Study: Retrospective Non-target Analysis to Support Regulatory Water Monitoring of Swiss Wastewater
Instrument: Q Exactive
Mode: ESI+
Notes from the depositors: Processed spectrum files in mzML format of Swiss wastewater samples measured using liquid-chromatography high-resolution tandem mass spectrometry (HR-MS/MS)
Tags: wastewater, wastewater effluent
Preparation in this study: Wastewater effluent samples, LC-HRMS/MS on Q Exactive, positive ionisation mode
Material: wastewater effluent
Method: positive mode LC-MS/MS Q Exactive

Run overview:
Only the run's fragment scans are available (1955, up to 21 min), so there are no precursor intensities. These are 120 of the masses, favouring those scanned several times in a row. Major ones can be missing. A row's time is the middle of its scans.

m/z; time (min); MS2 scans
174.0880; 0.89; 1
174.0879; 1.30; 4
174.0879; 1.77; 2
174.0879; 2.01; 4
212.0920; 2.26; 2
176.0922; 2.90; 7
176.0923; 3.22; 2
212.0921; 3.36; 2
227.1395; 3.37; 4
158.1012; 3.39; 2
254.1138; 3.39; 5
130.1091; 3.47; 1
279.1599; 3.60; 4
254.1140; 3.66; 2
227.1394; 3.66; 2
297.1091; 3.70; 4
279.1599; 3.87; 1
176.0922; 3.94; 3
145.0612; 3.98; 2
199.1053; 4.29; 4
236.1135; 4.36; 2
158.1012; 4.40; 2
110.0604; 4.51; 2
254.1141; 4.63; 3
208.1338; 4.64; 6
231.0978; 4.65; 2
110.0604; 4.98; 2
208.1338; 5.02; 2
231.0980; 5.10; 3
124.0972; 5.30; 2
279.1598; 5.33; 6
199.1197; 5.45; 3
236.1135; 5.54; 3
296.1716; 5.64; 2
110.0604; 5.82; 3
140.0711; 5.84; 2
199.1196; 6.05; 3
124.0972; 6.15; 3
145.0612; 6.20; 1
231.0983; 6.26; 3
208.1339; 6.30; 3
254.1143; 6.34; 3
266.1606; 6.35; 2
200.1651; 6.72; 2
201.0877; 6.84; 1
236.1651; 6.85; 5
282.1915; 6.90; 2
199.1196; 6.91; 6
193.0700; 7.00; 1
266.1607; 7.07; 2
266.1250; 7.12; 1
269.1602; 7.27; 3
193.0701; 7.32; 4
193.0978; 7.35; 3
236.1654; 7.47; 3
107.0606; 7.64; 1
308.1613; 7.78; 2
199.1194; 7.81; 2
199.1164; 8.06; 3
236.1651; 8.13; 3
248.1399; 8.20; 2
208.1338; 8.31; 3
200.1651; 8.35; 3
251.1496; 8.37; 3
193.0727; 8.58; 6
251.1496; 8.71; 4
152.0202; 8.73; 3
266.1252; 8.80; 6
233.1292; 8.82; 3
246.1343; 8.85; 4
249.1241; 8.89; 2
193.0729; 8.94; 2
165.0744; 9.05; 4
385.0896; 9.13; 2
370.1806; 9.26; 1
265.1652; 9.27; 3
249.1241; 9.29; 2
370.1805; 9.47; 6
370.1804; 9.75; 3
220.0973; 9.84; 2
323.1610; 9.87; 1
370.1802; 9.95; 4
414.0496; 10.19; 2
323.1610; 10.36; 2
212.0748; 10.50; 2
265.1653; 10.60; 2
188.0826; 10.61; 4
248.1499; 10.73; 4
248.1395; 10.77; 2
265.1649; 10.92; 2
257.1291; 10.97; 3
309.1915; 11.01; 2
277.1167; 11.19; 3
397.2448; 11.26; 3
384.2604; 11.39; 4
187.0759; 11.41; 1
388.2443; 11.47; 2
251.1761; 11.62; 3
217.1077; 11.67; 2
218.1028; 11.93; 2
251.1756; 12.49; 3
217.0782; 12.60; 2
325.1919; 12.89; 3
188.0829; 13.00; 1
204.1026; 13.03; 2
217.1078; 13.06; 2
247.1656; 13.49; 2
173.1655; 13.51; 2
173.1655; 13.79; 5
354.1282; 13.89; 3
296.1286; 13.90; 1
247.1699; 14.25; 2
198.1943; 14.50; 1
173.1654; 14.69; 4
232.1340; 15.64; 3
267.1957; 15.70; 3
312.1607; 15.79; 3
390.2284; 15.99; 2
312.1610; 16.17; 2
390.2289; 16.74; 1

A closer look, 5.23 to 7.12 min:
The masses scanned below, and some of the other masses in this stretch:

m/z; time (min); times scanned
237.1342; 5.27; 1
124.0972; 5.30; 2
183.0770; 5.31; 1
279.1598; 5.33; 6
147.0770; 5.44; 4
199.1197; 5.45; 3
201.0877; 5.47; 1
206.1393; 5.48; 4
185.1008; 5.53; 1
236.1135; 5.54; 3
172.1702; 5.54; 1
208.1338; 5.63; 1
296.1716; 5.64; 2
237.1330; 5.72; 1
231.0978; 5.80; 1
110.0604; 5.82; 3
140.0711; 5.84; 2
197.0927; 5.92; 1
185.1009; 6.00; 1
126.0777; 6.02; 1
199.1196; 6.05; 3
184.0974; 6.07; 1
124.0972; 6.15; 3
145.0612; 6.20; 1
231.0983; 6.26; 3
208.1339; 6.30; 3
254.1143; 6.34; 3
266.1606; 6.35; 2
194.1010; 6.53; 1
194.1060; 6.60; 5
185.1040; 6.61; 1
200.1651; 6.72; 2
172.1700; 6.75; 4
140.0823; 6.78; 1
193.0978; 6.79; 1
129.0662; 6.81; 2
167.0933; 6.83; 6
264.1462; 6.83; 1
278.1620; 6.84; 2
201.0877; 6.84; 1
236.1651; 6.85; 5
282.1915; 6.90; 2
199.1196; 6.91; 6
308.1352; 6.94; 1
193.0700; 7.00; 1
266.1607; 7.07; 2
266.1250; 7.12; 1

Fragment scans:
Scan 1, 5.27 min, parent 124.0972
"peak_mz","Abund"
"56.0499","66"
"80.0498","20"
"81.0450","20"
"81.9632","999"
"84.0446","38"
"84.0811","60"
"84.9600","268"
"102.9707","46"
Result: No confident formula. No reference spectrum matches.

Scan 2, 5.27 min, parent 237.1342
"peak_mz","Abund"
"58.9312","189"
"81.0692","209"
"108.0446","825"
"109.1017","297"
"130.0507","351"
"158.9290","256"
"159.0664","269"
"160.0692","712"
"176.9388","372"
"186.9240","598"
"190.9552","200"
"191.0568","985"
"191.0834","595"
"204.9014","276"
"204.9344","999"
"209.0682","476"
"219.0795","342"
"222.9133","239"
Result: Small ions: 108.0446 C6H6NO+. No confident formula. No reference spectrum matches.

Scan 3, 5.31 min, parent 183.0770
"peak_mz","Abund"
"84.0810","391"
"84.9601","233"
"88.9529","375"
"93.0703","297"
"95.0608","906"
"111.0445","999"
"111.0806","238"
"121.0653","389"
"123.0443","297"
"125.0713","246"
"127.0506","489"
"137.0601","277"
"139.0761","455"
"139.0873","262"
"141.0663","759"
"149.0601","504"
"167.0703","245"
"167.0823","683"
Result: Tentative composition C8H11N2O3+. Estimated probability 0.72.
Peak formulas, by exact mass: 141.0663: C6H9N2O2+; 139.0873: C7H11N2O+; 127.0506: C5H7N2O2+; 125.0713: C6H9N2O+; 123.0443: C7H7O2+; 111.0806: C7H11O+; 111.0445: C6H7O2+; 95.0608: C5H7N2+; 93.0703: C7H9+; 84.0810: C5H10N+

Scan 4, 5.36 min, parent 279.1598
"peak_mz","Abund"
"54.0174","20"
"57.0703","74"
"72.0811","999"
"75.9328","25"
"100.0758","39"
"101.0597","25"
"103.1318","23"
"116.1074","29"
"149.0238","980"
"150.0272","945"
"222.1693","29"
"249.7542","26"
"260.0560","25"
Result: Composition C16H23O4+; not identified further. Much of the strong signal is not assigned to this ion.

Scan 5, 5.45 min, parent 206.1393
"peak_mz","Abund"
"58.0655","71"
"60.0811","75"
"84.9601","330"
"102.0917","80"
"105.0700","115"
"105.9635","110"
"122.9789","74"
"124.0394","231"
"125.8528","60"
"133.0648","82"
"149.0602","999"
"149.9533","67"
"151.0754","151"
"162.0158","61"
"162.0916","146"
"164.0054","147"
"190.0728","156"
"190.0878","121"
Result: Tentative composition C9H20NO4+. A better scan would help confirm this. Much of the strong signal is not assigned to this ion.

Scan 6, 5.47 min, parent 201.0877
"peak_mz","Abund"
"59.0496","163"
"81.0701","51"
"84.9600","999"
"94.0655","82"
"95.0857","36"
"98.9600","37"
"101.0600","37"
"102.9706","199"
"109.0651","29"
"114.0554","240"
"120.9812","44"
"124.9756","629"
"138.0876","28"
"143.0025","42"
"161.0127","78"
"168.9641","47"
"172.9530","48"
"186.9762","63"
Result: Composition C8H13N2O4+; not identified further. A better scan would help confirm this. Much of the strong signal is not assigned to this ion.

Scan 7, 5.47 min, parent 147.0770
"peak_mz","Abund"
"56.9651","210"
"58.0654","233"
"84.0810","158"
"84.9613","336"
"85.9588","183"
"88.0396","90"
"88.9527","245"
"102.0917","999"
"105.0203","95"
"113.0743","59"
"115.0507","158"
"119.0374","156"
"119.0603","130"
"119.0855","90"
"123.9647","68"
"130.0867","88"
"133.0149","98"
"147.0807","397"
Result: Tentative composition C5H11N2O3+.

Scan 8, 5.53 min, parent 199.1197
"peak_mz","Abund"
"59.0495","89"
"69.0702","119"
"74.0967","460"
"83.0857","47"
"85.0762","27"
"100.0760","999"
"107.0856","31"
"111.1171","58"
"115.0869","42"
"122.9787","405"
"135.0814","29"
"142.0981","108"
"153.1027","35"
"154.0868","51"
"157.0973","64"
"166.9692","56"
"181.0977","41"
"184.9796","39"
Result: Likely formula C8H14N4O2 ([M+H]+, ion C8H15N4O2+). Estimated probability 0.85.
Peak formulas, by exact mass: 157.0973: C7H13N2O2+; 142.0981: C6H12N3O+; 115.0869: C5H11N2O+; 100.0760: C5H10NO+; 83.0857: C6H11+; 74.0967: C4H12N+; 69.0702: C5H9+; 59.0495: C3H7O+

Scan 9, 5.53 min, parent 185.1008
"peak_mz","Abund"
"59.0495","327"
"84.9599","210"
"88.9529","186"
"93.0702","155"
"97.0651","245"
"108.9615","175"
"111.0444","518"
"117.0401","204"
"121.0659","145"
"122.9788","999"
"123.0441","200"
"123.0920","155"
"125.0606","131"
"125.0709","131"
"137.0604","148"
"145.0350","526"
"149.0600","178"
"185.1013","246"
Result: Tentative composition C9H14NO3+. What was isolated is the M+1 isotope of that ion.

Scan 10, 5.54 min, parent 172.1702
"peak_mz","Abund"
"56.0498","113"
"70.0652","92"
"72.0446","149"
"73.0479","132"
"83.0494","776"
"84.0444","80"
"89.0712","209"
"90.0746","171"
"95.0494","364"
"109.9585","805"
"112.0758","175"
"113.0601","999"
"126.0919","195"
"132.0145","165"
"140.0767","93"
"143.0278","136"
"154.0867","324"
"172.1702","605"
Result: Tentative composition C10H22NO+. A better scan would help confirm this. Much of the strong signal is not assigned to this ion.

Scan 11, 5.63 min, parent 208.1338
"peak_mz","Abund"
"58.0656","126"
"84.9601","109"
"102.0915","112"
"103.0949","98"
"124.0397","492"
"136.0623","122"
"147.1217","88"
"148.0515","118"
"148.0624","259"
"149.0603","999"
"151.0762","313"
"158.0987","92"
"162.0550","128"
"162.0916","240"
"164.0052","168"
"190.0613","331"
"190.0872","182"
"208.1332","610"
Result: Composition C12H18NO2+; not identified further. A better scan would help confirm this. Estimated probability 0.97.
Peak formulas, by exact mass: 208.1332: precursor; 162.0916: C10H12NO+; 151.0762: C9H11O2+; 149.0603: C9H9O2+; 148.0515: C9H8O2+•; 124.0397: C6H6NO2+; 102.0915: C5H12NO+; 58.0656: C3H8N+

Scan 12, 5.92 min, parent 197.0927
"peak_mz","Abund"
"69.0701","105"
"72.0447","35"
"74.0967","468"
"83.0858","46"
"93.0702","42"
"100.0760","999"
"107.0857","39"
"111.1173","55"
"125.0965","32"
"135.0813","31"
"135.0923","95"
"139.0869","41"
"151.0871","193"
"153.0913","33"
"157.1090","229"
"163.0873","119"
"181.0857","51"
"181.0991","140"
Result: Losses from the precursor: CH2O2 to 151.0871. Candidate ion formulas, none certain: C9H13N2O3+, score 0.85. Top candidate: [M+H]+ of C9H12N2O3. If C9H13N2O3+: fragments: 151.0871 C8H11N2O+, 139.0869 C7H11N2O+, 135.0923 C8H11N2+, 100.0760 C5H10NO+, 93.0702 C7H9+, 83.0858 C6H11+, 69.0701 C5H9+. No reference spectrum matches.

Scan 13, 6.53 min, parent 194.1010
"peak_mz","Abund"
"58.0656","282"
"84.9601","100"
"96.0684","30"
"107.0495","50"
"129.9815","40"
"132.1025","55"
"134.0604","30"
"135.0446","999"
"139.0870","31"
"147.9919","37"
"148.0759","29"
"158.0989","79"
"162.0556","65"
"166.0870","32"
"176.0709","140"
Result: Small ions: 132.1025 C6H14NO2+, 58.0656 C3H8N+. No confident formula. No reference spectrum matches.

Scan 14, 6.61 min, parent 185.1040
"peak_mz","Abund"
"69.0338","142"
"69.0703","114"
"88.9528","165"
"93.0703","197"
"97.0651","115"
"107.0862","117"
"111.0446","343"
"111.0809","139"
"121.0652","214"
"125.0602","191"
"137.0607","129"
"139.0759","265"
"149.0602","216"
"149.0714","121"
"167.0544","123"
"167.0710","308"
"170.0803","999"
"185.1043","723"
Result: Likely formula C7H12N4O2 ([M+H]+, ion C7H13N4O2+).

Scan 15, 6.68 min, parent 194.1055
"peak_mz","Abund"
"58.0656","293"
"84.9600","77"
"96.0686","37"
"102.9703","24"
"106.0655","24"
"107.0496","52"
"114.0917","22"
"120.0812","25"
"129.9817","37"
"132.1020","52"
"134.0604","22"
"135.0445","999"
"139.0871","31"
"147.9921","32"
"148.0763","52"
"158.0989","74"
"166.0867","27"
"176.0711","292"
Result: Small ions: 58.0656 C3H8N+. No confident formula. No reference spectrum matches.

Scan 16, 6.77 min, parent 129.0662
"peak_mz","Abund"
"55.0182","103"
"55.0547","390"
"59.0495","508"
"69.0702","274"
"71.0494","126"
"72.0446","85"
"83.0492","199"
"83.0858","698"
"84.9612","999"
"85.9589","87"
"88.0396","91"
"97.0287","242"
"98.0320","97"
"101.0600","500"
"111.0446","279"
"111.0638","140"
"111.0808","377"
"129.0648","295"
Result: Composition C5H9N2O2+; not identified further.

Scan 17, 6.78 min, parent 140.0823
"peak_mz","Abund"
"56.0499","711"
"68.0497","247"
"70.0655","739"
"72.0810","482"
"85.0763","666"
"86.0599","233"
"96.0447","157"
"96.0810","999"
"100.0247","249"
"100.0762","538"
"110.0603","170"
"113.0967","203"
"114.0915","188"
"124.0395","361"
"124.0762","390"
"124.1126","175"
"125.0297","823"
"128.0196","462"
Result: Composition C6H10N3O+; not identified further.

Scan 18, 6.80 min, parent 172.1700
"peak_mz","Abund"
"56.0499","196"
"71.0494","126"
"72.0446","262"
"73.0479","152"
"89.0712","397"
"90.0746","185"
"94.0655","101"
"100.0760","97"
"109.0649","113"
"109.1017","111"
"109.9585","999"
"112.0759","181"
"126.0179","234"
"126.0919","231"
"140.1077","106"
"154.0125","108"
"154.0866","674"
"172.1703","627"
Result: Tentative composition C10H22NO+.

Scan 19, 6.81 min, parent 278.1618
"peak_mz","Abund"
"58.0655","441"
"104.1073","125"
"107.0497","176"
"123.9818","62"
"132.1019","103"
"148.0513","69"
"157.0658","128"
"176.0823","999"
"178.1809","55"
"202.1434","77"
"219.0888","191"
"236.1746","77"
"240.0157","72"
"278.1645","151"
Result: Losses from the precursor: C3H9N to 219.0888. Small ions: 132.1019 C6H14NO2+, 104.1073 C5H14NO+, 58.0655 C3H8N+. No confident formula. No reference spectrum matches.

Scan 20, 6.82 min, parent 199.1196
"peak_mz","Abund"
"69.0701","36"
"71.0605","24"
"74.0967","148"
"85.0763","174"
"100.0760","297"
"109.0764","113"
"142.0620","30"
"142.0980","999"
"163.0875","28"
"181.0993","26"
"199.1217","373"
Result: Tentatively Mebicar, CN1C(=O)N(C)C2C1N(C)C(=O)N2C (C8H14N4O2, [M+H]+). Estimated probability 0.69. Likely class: Azolidines.
Candidates for C8H14N4O2 [M+H]+, with the chance of each: Mebicar, CN1C(=O)N(C)C2C1N(C)C(=O)N2C: 69%; something else: 31%
Peak formulas, by exact mass: 199.1217: precursor; 142.0980: C6H12N3O+; 109.0764: C6H9N2+; 100.0760: C5H10NO+; 85.0763: C4H9N2+; 74.0967: C4H12N+

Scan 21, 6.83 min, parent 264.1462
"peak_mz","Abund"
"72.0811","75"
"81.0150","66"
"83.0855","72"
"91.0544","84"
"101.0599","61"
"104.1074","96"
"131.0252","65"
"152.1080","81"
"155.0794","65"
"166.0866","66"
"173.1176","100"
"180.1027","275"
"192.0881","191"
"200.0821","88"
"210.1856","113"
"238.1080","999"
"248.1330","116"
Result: Small ions: 173.1176 C9H17O3+, 104.1074 C5H14NO+, 101.0599 C5H9O2+, 91.0544 C7H7+, 83.0855 C6H11+, 72.0811 C4H10N+. No confident formula. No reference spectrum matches.

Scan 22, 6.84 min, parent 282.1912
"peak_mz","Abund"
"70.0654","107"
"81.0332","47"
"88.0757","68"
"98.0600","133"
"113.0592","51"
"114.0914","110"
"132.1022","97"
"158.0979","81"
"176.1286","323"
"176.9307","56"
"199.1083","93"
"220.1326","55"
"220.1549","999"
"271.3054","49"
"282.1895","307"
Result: Tentatively 2-[2-[bis[2-(2-hydroxyethoxy)ethyl]amino]ethoxy]ethanol, OCCOCCN(CCOCCO)CCOCCO (C12H27NO6, [M+H]+). Estimated probability 0.59.
Candidates for C12H27NO6 [M+H]+, with the chance of each: 2-[2-[bis[2-(2-hydroxyethoxy)ethyl]amino]ethoxy]ethanol, OCCOCCN(CCOCCO)CCOCCO: 59%; 1-[1-[bis[1-(1-hydroxyethoxy)ethyl]amino]ethoxy]ethanol, CC(O)OC(C)N(C(C)OC(C)O)C(C)OC(C)O: 6%; something else: 35%
Peak formulas, by exact mass: 282.1895: precursor; 220.1549: C10H22NO4+; 176.1286: C8H18NO3+; 132.1022: C6H14NO2+; 114.0914: C6H12NO+; 113.0592: C6H9O2+; 98.0600: C5H8NO+; 88.0757: C4H10NO+; 81.0332: C5H5O+; 70.0654: C4H8N+

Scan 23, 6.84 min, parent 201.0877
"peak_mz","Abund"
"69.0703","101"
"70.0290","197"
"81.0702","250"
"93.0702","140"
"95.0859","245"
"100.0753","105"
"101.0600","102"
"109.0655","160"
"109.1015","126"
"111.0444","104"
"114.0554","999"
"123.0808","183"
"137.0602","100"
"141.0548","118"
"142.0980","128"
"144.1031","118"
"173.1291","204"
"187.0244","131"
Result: Composition C8H13N2O4+; not identified further. A better scan would help confirm this. Estimated probability 0.98.
Peak formulas, by exact mass: 141.0548: C7H9O3+; 114.0554: C5H8NO2+; 111.0444: C6H7O2+; 109.0655: C7H9O+; 101.0600: C5H9O2+; 100.0753: C5H10NO+; 95.0859: C7H11+; 93.0702: C7H9+; 81.0702: C6H9+; 70.0290: C3H4NO+; 69.0703: C5H9+

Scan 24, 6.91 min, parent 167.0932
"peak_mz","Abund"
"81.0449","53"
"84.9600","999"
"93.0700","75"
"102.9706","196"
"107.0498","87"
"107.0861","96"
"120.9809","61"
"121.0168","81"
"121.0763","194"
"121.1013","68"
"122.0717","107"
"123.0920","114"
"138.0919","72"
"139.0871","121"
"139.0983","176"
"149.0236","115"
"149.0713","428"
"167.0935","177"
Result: Tentative composition C7H11N4O+.

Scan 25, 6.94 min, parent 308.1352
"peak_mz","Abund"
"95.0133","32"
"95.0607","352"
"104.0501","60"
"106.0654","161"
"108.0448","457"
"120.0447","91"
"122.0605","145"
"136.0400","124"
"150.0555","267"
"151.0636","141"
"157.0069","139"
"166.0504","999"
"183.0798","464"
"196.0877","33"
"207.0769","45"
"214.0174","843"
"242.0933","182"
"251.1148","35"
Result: Small ions: 108.0448 C6H6NO+, 106.0654 C7H8N+, 104.0501 C7H6N+, 95.0607 C5H7N2+. No confident formula. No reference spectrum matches.

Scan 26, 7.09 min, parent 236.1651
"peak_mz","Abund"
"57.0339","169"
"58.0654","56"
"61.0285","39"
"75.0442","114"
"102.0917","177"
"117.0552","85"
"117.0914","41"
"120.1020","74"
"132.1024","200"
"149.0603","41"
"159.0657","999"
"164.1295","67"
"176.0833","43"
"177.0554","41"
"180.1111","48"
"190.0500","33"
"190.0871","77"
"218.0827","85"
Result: Composition C14H22NO2+; not identified further. A better scan would help confirm this.

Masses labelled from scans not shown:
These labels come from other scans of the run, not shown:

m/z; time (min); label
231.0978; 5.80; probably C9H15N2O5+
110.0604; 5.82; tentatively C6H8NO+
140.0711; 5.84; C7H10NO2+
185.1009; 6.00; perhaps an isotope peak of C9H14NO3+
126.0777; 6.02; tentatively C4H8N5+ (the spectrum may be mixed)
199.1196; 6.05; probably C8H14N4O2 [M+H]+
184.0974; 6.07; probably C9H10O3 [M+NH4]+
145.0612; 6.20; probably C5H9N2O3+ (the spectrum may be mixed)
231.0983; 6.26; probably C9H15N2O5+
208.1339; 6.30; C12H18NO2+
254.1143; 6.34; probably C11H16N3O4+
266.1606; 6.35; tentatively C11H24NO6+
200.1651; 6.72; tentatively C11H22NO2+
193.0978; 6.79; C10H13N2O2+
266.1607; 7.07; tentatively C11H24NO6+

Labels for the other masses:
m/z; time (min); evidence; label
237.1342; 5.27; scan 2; no label
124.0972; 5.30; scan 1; no label
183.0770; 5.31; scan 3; tentatively C8H11N2O3+
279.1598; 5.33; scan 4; probably C16H23O4+ (the spectrum may be mixed)
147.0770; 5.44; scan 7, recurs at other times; tentatively C5H11N2O3+ (perhaps background, or a peak's tail)
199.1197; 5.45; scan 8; probably C8H14N4O2 [M+H]+
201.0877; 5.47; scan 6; probably C8H13N2O4+ (the spectrum may be mixed)
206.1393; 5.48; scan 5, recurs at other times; tentatively C9H20NO4+ (the spectrum may be mixed) (perhaps background, or a peak's tail)
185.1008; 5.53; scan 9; perhaps an isotope peak of C9H14NO3+
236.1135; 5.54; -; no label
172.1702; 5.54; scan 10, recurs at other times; tentatively C10H22NO+ (the spectrum may be mixed) (perhaps background, or a peak's tail)
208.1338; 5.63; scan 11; probably C12H18NO2+
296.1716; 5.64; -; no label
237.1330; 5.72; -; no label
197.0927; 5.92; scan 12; no label
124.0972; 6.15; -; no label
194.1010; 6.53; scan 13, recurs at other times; no label (perhaps background, or a peak's tail)
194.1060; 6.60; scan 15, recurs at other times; no label (perhaps background, or a peak's tail)
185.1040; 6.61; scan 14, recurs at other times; probably C7H12N4O2 [M+H]+ (perhaps background, or a peak's tail)
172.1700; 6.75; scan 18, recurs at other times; tentatively C10H22NO+ (perhaps background, or a peak's tail)
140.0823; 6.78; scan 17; probably C6H10N3O+
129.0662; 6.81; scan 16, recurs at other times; probably C5H9N2O2+ (perhaps background, or a peak's tail)
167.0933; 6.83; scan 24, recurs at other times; tentatively C7H11N4O+ (perhaps background, or a peak's tail)
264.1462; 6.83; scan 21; no label
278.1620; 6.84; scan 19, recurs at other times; no label (perhaps background, or a peak's tail)
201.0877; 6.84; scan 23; probably C8H13N2O4+
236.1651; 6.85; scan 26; probably C14H22NO2+
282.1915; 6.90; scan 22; tentatively 2-[2-[bis[2-(2-hydroxyethoxy)ethyl]amino]ethoxy]ethanol, C12H27NO6 [M+H]+, usually a lab contaminant
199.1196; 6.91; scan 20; tentatively Mebicar, C8H14N4O2 [M+H]+
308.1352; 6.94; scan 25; no label
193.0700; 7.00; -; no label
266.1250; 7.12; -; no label